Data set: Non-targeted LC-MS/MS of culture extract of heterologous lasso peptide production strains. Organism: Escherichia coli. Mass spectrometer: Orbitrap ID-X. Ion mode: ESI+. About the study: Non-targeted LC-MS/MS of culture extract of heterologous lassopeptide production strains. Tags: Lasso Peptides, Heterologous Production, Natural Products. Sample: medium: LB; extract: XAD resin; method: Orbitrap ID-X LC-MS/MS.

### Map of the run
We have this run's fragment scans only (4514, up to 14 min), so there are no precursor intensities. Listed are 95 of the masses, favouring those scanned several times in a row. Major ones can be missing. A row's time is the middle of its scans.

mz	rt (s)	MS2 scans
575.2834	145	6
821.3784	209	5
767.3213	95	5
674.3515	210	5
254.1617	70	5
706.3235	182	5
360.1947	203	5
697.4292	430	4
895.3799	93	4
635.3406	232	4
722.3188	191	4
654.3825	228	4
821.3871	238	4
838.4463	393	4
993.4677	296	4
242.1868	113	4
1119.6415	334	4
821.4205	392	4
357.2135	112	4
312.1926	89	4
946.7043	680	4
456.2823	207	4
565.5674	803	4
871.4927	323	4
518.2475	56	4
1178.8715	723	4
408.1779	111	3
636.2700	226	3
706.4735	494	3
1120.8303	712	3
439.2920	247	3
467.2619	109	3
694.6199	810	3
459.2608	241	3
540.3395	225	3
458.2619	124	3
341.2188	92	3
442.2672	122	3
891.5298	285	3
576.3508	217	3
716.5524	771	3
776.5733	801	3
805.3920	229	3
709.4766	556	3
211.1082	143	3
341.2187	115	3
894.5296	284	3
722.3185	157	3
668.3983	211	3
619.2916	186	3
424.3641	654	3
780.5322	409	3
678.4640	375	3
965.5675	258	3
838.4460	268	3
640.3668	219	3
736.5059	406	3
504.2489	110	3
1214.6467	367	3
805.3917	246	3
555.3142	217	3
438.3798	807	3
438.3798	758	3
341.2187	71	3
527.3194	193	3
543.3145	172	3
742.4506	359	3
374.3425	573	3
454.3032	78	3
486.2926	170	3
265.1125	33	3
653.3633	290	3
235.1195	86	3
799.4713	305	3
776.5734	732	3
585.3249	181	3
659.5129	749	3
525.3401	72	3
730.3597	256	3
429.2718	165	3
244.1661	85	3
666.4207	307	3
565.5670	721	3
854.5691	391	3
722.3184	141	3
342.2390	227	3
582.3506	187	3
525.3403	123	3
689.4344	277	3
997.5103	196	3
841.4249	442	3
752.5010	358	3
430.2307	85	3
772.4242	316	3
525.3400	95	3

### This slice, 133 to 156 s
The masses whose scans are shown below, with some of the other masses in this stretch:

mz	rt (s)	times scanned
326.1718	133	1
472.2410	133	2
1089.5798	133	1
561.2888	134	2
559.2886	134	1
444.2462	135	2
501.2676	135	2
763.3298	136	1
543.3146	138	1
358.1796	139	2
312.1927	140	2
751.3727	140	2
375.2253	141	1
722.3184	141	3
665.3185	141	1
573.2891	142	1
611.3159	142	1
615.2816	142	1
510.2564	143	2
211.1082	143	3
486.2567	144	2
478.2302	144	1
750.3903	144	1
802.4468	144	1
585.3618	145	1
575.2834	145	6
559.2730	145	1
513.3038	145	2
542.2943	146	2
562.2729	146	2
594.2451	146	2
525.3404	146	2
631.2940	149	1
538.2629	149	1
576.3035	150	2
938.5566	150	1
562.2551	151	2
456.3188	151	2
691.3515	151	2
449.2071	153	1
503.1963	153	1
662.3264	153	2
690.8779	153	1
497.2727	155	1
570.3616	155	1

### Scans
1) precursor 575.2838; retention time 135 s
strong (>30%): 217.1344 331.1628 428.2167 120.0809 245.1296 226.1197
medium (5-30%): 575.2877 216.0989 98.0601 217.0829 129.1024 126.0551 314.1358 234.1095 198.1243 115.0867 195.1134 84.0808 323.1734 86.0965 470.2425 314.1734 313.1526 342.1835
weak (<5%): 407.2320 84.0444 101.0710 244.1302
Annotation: [M+H]+ of C27H38N6O8; probably NC(=O)CCC(NC(=O)C1CCCN1C(=O)C1CCCN1C(=O)C(N)Cc1ccccc1)C(=O)NC(CO)C(=O)O or a near isomer. Estimated probability 0.78. Class: Polypeptides.
Peaks:
  575.2877: C27H39N6O8+ precursor
  314.1358: C13H20N3O6+
  245.1296: C14H17N2O2+
  244.1302: C10H18N3O4+
  234.1095: C8H16N3O5+
  226.1197: C10H16N3O3+
  217.1344: C13H17N2O+
  216.0989: C8H14N3O4+
  198.1243: C9H16N3O2+
  195.1134: C10H15N2O2+
  129.1024: C6H13N2O+
  126.0551: C6H8NO2+
  120.0809: C8H10N+
  115.0867: C5H11N2O+
  101.0710: C4H9N2O+
  98.0601: C5H8NO+
  86.0965: C5H12N+
  84.0808: C5H10N+
  84.0444: C4H6NO+

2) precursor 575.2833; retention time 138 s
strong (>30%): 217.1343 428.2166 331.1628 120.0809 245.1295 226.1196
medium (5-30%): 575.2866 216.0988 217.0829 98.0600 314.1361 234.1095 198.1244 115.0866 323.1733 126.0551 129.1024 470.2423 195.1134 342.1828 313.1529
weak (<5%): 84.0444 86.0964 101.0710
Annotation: [M+H]+ of C27H38N6O8; probably NC(=O)CCC(NC(=O)C1CCCN1C(=O)C1CCCN1C(=O)C(N)Cc1ccccc1)C(=O)NC(CO)C(=O)O or a near isomer. Estimated probability 0.78. Class: Polypeptides.
Peaks:
  575.2866: C27H39N6O8+ precursor
  245.1295: C14H17N2O2+
  234.1095: C8H16N3O5+
  226.1196: C10H16N3O3+
  217.1343: C13H17N2O+
  216.0988: C8H14N3O4+
  198.1244: C9H16N3O2+
  195.1134: C10H15N2O2+
  129.1024: C6H13N2O+
  126.0551: C6H8NO2+
  120.0809: C8H10N+
  115.0866: C5H11N2O+
  98.0600: C5H8NO+

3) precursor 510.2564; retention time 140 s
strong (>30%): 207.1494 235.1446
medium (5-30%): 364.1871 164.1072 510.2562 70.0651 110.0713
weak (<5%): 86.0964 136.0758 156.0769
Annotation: By mass alone: 164.1072 C10H14NO+, 110.0713 C5H8N3+, 70.0651 C4H8N+. Formula candidates: C23H36N5O8+, score 0.28. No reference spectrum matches.

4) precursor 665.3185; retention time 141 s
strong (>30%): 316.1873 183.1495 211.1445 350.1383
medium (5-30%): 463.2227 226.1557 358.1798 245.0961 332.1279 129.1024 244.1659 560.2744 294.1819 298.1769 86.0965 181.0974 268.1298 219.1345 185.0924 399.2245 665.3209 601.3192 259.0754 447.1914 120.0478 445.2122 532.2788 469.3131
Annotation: Tentative composition C27H49N6O11S+. Estimated probability 0.54.
Peaks:
  665.3209: C27H49N6O11S+ precursor
  601.3192: C26H45N6O10+ (CH4OS lost)
  316.1873: C14H26N3O5+
  298.1769: C14H24N3O4+
  294.1819: C15H24N3O3+
  268.1298: C12H18N3O4+
  244.1659: C11H22N3O3+
  226.1557: C11H20N3O2+
  211.1445: C11H19N2O2+
  185.0924: C8H13N2O3+
  183.1495: C10H19N2O+
  181.0974: C9H13N2O2+
  129.1024: C6H13N2O+
  120.0478: C4H10NOS+
  86.0965: C5H12N+

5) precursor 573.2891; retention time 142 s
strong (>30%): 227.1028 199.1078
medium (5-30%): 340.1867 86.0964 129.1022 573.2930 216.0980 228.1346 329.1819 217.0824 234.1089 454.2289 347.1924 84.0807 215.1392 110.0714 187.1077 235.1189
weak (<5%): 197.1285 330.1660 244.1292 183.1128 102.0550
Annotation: C24H41N6O10+; most likely C24H40N6O10 as [M+H]+. No structure assigned. Estimated probability 0.99. Class: Polypeptides.
Peaks:
  573.2930: C24H41N6O10+ precursor
  454.2289: C20H32N5O7+
  347.1924: C14H27N4O6+
  340.1867: C16H26N3O5+
  234.1089: C8H16N3O5+
  228.1346: C10H18N3O3+
  227.1028: C10H15N2O4+
  216.0980: C8H14N3O4+
  215.1392: C10H19N2O3+
  199.1078: C9H15N2O3+
  197.1285: C10H17N2O2+
  187.1077: C8H15N2O3+
  129.1022: C6H13N2O+
  110.0714: C5H8N3+
  86.0964: C5H12N+
  84.0807: C5H10N+

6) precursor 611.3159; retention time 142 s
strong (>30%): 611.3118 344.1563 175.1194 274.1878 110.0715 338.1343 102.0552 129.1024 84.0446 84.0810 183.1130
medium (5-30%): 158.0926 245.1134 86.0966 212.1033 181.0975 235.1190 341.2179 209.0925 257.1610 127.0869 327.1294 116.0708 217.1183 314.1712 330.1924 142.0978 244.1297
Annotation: By mass alone: 158.0926 C6H12N3O2+, 142.0978 C6H12N3O+, 129.1024 C6H13N2O+, 127.0869 C6H11N2O+, 116.0708 C5H10NO2+, 110.0715 C5H8N3+, 102.0552 C4H8NO2+, 86.0966 C5H12N+, 84.0810 C5H10N+, 84.0446 C4H6NO+. Often a marker: 110.0715 (histidine immonium), 86.0966 (leucine or isoleucine immonium), 84.0810 (lysine or pipecolate immonium); isomers are possible. Formula: undetermined. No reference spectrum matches.

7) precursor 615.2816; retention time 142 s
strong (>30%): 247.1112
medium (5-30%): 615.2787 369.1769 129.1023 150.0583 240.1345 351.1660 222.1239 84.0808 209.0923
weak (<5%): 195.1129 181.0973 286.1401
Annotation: C26H43N6O9S+; most likely C26H42N6O9S as [M+H]+. No structure assigned. Estimated probability 0.96. Class: Polypeptides.
Structure candidates for C26H42N6O9S [M+H]+, most likely first:
  0.23 CSCCC(NC(=O)C1CCCN1C(=O)C(CCC(=O)O)NC(=O)C(CCCCN)NC(=O)C1CCC(=O)N1)C(=O)O (in silico)
  0.77 something else
Peaks:
  615.2787: C26H43N6O9S+ precursor
  369.1769: C16H25N4O6+
  240.1345: C11H18N3O3+
  222.1239: C11H16N3O2+
  209.0923: C10H13N2O3+
  195.1129: C10H15N2O2+
  181.0973: C9H13N2O2+
  150.0583: C5H12NO2S+
  129.1023: C6H13N2O+
  84.0808: C5H10N+

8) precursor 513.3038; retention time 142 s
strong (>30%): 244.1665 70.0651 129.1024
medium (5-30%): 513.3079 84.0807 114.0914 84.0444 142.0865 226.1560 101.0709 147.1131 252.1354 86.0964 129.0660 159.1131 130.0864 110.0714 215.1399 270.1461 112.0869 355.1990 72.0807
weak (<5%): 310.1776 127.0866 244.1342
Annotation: C23H41N6O7+; most likely C23H40N6O7 as [M+H]+. No structure assigned. Estimated probability 0.99.
Peaks:
  513.3079: C23H41N6O7+ precursor
  252.1354: C12H18N3O3+
  244.1665: C11H22N3O3+
  226.1560: C11H20N3O2+
  215.1399: C10H19N2O3+
  159.1131: C7H15N2O2+
  147.1131: C6H15N2O2+
  142.0865: C7H12NO2+
  130.0864: C6H12NO2+
  129.1024: C6H13N2O+
  129.0660: C5H9N2O2+
  114.0914: C6H12NO+
  112.0869: C5H10N3+
  110.0714: C5H8N3+
  101.0709: C4H9N2O+
  86.0964: C5H12N+
  84.0807: C5H10N+
  84.0444: C4H6NO+
  72.0807: C4H10N+
  70.0651: C4H8N+

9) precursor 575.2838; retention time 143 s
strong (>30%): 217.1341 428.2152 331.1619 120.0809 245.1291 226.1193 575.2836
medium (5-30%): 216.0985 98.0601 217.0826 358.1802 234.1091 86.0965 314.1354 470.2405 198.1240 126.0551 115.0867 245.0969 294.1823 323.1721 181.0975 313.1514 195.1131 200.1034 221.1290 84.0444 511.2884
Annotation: [M+H]+ of C27H38N6O8; probably NC(=O)CCC(NC(=O)C1CCCN1C(=O)C1CCCN1C(=O)C(N)Cc1ccccc1)C(=O)NC(CO)C(=O)O or a near isomer. Estimated probability 0.72. Class: Polypeptides.
Peaks:
  575.2836: C27H39N6O8+ precursor
  470.2405: C24H32N5O5+
  428.2152: C18H30N5O7+
  358.1802: C24H24NO2+
  331.1619: C13H23N4O6+
  323.1721: C15H23N4O4+
  314.1354: C13H20N3O6+
  313.1514: C13H21N4O5+
  294.1823: C15H24N3O3+
  245.1291: C14H17N2O2+
  245.0969: C18H13O+
  234.1091: C8H16N3O5+
  226.1193: C10H16N3O3+
  221.1290: C12H17N2O2+
  217.1341: C13H17N2O+
  216.0985: C8H14N3O4+
  200.1034: C8H14N3O3+
  198.1240: C9H16N3O2+
  195.1131: C10H15N2O2+
  181.0975: C9H13N2O2+
  126.0551: C6H8NO2+
  120.0809: C8H10N+
  115.0867: C5H11N2O+
  98.0601: C5H8NO+
  86.0965: C5H12N+
  84.0444: C4H6NO+

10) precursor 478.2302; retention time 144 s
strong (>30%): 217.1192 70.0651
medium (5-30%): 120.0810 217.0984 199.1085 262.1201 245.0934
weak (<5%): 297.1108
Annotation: C22H32N5O7+; most likely C22H31N5O7 as [M+H]+. No structure assigned. Estimated probability 1.00. Class: Polypeptides.
Structure candidates for C22H31N5O7 [M+H]+, most likely first:
  0.20 CC(O)C(NC(=O)C1CCCN1C(=O)C(CC(N)=O)NC(=O)C(N)Cc1ccccc1)C(=O)O (in silico)
  0.80 something else
Peaks:
  245.0934: C13H13N2O3+
  217.1192: C9H17N2O4+
  199.1085: C9H15N2O3+
  120.0810: C8H10N+
  70.0651: C4H8N+

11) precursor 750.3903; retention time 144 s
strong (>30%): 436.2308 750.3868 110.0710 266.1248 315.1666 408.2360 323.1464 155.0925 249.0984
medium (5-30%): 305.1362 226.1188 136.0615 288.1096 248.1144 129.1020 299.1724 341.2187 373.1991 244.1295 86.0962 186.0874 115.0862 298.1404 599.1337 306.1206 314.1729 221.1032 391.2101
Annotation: Tentative composition C32H52N11O10+. Estimated probability 0.54.
Peaks:
  750.3868: C32H52N11O10+ precursor
  373.1991: C18H25N6O3+
  314.1729: C15H20N7O+
  305.1362: C13H17N6O3+
  288.1096: C13H14N5O3+
  249.0984: C11H13N4O3+
  248.1144: C11H14N5O2+
  244.1295: C10H18N3O4+
  226.1188: C10H16N3O3+
  186.0874: C7H12N3O3+
  155.0925: C6H11N4O+
  129.1020: C6H13N2O+
  115.0862: C5H11N2O+
  110.0710: C5H8N3+
  86.0962: C5H12N+

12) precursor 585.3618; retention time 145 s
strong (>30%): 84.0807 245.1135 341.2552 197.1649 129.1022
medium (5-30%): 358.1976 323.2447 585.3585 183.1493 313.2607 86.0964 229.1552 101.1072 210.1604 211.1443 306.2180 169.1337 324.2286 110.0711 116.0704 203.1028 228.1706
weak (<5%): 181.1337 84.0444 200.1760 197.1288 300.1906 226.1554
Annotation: C27H49N6O8+; most likely C27H48N6O8 as [M+H]+. No structure assigned. Estimated probability 1.00. Class: Polypeptides.
Peaks:
  585.3585: C27H49N6O8+ precursor
  358.1976: C16H28N3O6+
  341.2552: C17H33N4O3+
  324.2286: C17H30N3O3+
  323.2447: C17H31N4O2+
  313.2607: C16H33N4O2+
  306.2180: C17H28N3O2+
  245.1135: C10H17N2O5+
  229.1552: C11H21N2O3+
  228.1706: C11H22N3O2+
  211.1443: C11H19N2O2+
  210.1604: C11H20N3O+
  203.1028: C8H15N2O4+
  197.1649: C11H21N2O+
  183.1493: C10H19N2O+
  181.1337: C10H17N2O+
  169.1337: C9H17N2O+
  129.1022: C6H13N2O+
  116.0704: C5H10NO2+
  110.0711: C5H8N3+
  101.1072: C5H13N2+
  86.0964: C5H12N+
  84.0807: C5H10N+
  84.0444: C4H6NO+

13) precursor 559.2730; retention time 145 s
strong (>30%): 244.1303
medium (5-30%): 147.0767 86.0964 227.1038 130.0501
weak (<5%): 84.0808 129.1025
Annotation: Ion formula C23H39N6O10+; adduct and structure open. Estimated probability 0.98. Class: Polypeptides.
Peaks:
  147.0767: C5H11N2O3+
  130.0501: C5H8NO3+
  86.0964: C5H12N+
  84.0808: C5H10N+

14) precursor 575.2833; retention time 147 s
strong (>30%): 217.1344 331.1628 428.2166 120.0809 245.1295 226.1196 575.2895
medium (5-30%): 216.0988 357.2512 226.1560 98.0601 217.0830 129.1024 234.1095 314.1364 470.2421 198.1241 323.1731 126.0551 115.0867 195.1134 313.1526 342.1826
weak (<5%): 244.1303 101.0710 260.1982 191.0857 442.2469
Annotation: [M+H]+ of C27H38N6O8; probably NC(=O)CCC(NC(=O)C1CCCN1C(=O)C1CCCN1C(=O)C(N)Cc1ccccc1)C(=O)NC(CO)C(=O)O or a near isomer. Estimated probability 0.78. Class: Polypeptides.
Peaks:
  575.2895: C27H39N6O8+ precursor
  245.1295: C14H17N2O2+
  234.1095: C8H16N3O5+
  226.1560: C11H20N3O2+
  226.1196: C10H16N3O3+
  217.1344: C13H17N2O+
  216.0988: C8H14N3O4+
  198.1241: C9H16N3O2+
  195.1134: C10H15N2O2+
  129.1024: C6H13N2O+
  126.0551: C6H8NO2+
  120.0809: C8H10N+
  115.0867: C5H11N2O+
  98.0601: C5H8NO+

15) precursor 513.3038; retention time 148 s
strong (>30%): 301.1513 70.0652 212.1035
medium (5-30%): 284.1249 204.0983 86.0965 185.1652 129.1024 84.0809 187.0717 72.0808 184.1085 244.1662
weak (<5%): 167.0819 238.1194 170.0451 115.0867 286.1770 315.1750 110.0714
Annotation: C23H41N6O7+; most likely C23H40N6O7 as [M+H]+. No structure assigned. Estimated probability 0.99. Class: Polypeptides.
Peaks:
  301.1513: C12H21N4O5+
  284.1249: C12H18N3O5+
  244.1662: C11H22N3O3+
  238.1194: C11H16N3O3+
  212.1035: C9H14N3O3+
  204.0983: C7H14N3O4+
  187.0717: C7H11N2O4+
  185.1652: C10H21N2O+
  184.1085: C8H14N3O2+
  170.0451: C7H8NO4+
  167.0819: C8H11N2O2+
  129.1024: C6H13N2O+
  86.0965: C5H12N+
  84.0809: C5H10N+
  72.0808: C4H10N+
  70.0652: C4H8N+

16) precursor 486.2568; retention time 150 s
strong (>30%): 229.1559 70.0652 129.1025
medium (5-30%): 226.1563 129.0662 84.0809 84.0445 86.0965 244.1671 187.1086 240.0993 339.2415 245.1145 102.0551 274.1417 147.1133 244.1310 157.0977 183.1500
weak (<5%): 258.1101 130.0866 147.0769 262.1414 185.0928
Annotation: C21H36N5O8+; most likely C21H35N5O8 as [M+H]+. No structure assigned. Estimated probability 0.94.
Structure candidates for C21H35N5O8 [M+H]+, most likely first:
  0.06 CC(C)CC(NC(=O)C1CCCN1C(=O)C(CCC(N)=O)NC(=O)C(N)CCC(=O)O)C(=O)O (in silico)
  0.05 CCC(C)C(NC(=O)C1CCCN1C(=O)C(CCC(N)=O)NC(=O)C(N)CCC(=O)O)C(=O)O (in silico)
  0.89 something else
Peaks:
  245.1145: C10H17N2O5+
  229.1559: C11H21N2O3+
  187.1086: C8H15N2O3+
  183.1500: C10H19N2O+
  157.0977: C7H13N2O2+
  147.1133: C6H15N2O2+
  147.0769: C5H11N2O3+
  130.0866: C6H12NO2+
  129.1025: C6H13N2O+
  129.0662: C5H9N2O2+
  102.0551: C4H8NO2+
  86.0965: C5H12N+
  84.0809: C5H10N+
  84.0445: C4H6NO+
  70.0652: C4H8N+

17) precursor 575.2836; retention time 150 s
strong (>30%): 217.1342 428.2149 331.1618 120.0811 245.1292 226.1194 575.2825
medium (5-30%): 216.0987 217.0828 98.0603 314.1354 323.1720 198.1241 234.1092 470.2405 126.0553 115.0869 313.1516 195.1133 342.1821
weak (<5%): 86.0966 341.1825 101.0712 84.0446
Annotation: [M+H]+ of C27H38N6O8; probably NC(=O)CCC(NC(=O)C1CCCN1C(=O)C1CCCN1C(=O)C(N)Cc1ccccc1)C(=O)NC(CO)C(=O)O or a near isomer. Estimated probability 0.79. Class: Polypeptides.
Peaks:
  575.2825: C27H39N6O8+ precursor
  470.2405: C24H32N5O5+
  428.2149: C18H30N5O7+
  342.1821: C19H24N3O3+
  331.1618: C13H23N4O6+
  323.1720: C15H23N4O4+
  314.1354: C13H20N3O6+
  313.1516: C13H21N4O5+
  245.1292: C14H17N2O2+
  234.1092: C8H16N3O5+
  226.1194: C10H16N3O3+
  217.1342: C13H17N2O+
  216.0987: C8H14N3O4+
  198.1241: C9H16N3O2+
  195.1133: C10H15N2O2+
  126.0553: C6H8NO2+
  120.0811: C8H10N+
  115.0869: C5H11N2O+
  98.0603: C5H8NO+
  86.0966: C5H12N+

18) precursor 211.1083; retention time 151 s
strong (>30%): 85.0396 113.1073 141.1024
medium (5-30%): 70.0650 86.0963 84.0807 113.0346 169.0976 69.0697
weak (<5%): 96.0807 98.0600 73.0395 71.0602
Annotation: Ion formula C10H15N2O3+; adduct and structure open. Estimated probability 0.99. Class: Carboxylic acids and derivatives.
Peaks:
  169.0976: C8H13N2O2+ (C2H2O lost)
  141.1024: C7H13N2O+ (C3H2O2 lost)
  113.1073: C6H13N2+ (C4H2O3 lost)
  113.0346: C4H5N2O2+ (C6H10O lost)
  98.0600: C5H8NO+
  96.0807: C6H10N+
  86.0963: C5H12N+
  85.0396: C3H5N2O+
  84.0807: C5H10N+
  70.0650: C4H8N+
  69.0697: C5H9+

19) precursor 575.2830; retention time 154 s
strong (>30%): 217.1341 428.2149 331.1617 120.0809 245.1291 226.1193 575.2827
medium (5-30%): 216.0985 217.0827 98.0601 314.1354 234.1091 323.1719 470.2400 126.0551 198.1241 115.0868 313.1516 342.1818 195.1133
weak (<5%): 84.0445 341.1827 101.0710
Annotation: [M+H]+ of C27H38N6O8; probably NC(=O)CCC(NC(=O)C1CCCN1C(=O)C1CCCN1C(=O)C(N)Cc1ccccc1)C(=O)NC(CO)C(=O)O or a near isomer. Estimated probability 0.79. Class: Polypeptides.
Peaks:
  575.2827: C27H39N6O8+ precursor
  470.2400: C24H32N5O5+
  428.2149: C18H30N5O7+
  342.1818: C19H24N3O3+
  331.1617: C13H23N4O6+
  323.1719: C15H23N4O4+
  314.1354: C13H20N3O6+
  313.1516: C13H21N4O5+
  245.1291: C14H17N2O2+
  234.1091: C8H16N3O5+
  226.1193: C10H16N3O3+
  217.1341: C13H17N2O+
  216.0985: C8H14N3O4+
  198.1241: C9H16N3O2+
  195.1133: C10H15N2O2+
  126.0551: C6H8NO2+
  120.0809: C8H10N+
  115.0868: C5H11N2O+
  98.0601: C5H8NO+

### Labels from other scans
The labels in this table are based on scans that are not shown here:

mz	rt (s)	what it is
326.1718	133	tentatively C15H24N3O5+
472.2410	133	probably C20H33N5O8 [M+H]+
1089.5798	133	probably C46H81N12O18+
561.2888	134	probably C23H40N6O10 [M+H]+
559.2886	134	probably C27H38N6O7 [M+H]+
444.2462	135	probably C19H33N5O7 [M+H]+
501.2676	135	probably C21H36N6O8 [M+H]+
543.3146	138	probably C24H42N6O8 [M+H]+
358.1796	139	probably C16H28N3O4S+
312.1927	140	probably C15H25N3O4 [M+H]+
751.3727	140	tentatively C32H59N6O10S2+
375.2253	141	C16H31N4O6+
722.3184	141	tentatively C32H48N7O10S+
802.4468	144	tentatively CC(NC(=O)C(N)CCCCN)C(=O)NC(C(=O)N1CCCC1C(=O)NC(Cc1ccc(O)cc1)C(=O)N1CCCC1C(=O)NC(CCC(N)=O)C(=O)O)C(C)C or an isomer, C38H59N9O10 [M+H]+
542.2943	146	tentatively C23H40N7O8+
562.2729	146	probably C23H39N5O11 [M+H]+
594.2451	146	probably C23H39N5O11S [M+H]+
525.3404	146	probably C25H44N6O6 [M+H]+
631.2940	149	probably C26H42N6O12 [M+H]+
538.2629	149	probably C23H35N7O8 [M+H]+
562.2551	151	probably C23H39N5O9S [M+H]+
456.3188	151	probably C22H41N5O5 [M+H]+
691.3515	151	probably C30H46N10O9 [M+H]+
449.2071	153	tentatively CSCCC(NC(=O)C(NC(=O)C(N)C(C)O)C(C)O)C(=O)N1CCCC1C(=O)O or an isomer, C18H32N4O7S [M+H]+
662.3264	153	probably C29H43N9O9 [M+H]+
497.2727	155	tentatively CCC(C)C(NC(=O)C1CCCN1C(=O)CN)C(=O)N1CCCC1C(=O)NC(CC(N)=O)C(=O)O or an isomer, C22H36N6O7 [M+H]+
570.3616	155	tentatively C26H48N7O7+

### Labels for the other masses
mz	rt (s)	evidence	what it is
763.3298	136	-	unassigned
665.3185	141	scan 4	tentatively C27H49N6O11S+
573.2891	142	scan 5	probably C24H40N6O10 [M+H]+
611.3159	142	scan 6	unassigned
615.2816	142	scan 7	probably C26H42N6O9S [M+H]+
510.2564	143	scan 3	unassigned
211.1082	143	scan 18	C10H15N2O3+
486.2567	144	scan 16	probably C21H35N5O8 [M+H]+
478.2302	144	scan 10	probably C22H31N5O7 [M+H]+
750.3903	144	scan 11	tentatively C32H52N11O10+
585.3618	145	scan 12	probably C27H48N6O8 [M+H]+
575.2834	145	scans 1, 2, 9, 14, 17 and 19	likely NC(=O)CCC(NC(=O)C1CCCN1C(=O)C1CCCN1C(=O)C(N)Cc1ccccc1)C(=O)NC(CO)C(=O)O or an isomer, C27H38N6O8 [M+H]+
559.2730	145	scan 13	C23H39N6O10+
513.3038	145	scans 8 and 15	probably C23H40N6O7 [M+H]+
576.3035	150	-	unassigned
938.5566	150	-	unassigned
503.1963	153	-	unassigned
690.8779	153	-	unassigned